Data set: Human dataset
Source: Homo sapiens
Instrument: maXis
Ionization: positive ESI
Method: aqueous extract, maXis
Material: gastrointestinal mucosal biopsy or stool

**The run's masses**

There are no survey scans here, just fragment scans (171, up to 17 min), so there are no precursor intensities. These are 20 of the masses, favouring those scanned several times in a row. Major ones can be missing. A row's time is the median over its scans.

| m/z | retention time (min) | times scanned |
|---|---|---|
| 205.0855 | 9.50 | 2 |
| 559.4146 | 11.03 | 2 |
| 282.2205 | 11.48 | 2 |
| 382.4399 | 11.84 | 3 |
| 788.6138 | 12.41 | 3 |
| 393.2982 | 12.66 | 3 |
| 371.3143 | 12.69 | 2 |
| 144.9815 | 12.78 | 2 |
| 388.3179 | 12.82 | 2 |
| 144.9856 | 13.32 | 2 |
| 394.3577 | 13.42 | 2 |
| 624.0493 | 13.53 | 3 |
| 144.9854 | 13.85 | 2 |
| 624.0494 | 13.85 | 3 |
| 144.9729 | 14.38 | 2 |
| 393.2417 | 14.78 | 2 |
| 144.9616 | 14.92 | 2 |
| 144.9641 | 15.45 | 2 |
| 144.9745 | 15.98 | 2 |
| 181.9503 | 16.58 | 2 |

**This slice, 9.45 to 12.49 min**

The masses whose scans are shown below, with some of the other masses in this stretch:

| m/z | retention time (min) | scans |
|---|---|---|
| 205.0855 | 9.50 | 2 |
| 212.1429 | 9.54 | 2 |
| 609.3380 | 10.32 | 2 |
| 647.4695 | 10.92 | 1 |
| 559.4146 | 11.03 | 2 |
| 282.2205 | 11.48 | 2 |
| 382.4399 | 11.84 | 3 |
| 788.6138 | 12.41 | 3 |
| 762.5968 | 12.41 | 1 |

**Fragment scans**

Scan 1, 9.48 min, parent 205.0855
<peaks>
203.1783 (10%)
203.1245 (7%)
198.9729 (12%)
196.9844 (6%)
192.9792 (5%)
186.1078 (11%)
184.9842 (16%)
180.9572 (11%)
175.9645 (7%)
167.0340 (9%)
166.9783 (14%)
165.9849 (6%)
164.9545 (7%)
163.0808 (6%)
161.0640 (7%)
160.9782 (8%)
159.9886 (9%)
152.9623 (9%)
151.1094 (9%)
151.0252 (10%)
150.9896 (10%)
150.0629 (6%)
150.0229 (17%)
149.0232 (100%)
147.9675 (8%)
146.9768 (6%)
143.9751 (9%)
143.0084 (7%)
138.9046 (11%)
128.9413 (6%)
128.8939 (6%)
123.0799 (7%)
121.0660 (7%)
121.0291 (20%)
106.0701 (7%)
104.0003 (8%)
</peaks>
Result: Fragments: 149.0232 C8H5O3+, 123.0799 C8H11O+, 121.0291 C7H5O2+. Composition C12H13O3+; not identified further. Estimated probability 0.95.

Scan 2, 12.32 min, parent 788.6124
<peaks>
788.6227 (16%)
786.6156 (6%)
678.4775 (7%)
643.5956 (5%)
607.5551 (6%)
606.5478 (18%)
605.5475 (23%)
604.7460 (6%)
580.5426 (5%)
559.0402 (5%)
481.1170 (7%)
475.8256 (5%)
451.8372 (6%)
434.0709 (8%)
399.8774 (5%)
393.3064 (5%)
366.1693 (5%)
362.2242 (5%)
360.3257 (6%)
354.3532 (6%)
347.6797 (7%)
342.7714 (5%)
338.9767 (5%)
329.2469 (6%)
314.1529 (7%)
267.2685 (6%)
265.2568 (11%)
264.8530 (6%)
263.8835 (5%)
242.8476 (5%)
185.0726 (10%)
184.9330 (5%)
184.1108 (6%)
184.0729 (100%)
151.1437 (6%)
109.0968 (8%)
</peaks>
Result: Fragment formulas: 605.5475 C39H73O4+, 360.3257 C24H42NO+, 184.1108 C13H14N+, 184.0729 C5H15NO4P+. PC 36:1, C44H86NO8P, [M+H]+; phosphatidylcholine by its class-specific fragments.

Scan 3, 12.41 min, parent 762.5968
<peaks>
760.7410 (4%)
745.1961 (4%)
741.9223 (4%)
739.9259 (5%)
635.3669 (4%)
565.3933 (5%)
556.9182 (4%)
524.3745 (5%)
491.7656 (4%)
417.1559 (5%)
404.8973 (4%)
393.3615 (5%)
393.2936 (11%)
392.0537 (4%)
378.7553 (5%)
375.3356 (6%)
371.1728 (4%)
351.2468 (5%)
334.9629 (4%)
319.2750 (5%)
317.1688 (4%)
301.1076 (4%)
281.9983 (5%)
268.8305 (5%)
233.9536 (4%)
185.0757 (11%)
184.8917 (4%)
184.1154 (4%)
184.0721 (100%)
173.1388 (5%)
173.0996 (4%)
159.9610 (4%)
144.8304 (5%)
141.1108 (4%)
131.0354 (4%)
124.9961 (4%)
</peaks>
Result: Peaks explained: 317.1688 C12H30O7P+, 184.0721 C5H15NO4P+. PC 34:0, C42H84NO8P, [M+H]+; phosphatidylcholine by its class-specific fragments.

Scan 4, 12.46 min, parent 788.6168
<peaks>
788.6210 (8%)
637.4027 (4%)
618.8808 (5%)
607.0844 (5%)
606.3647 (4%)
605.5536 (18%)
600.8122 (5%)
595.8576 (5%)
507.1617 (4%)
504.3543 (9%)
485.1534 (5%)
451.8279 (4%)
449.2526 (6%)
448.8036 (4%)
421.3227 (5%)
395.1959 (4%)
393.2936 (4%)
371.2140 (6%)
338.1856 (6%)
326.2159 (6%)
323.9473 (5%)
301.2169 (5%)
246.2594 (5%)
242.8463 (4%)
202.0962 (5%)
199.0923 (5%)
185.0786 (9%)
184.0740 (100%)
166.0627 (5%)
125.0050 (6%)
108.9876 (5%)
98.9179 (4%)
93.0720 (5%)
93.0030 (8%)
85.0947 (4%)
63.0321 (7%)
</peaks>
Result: Assigned ions: 338.1856 C18H29NO3P+, 301.2169 C20H29O2+. phosphatidylcholine; PC 36:1; C44H86NO8P; [M+H]+.

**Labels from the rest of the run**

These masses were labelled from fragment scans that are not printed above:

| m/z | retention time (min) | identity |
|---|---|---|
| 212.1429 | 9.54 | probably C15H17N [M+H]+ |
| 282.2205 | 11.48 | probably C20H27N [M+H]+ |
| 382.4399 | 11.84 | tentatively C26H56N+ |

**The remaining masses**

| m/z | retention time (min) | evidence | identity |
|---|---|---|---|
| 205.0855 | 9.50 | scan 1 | C12H13O3+ |
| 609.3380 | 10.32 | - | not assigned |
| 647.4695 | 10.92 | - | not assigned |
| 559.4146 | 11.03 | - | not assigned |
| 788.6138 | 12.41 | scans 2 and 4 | PC 36:1, C44H86NO8P [M+H]+ |
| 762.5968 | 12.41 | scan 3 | PC 34:0, C42H84NO8P [M+H]+ |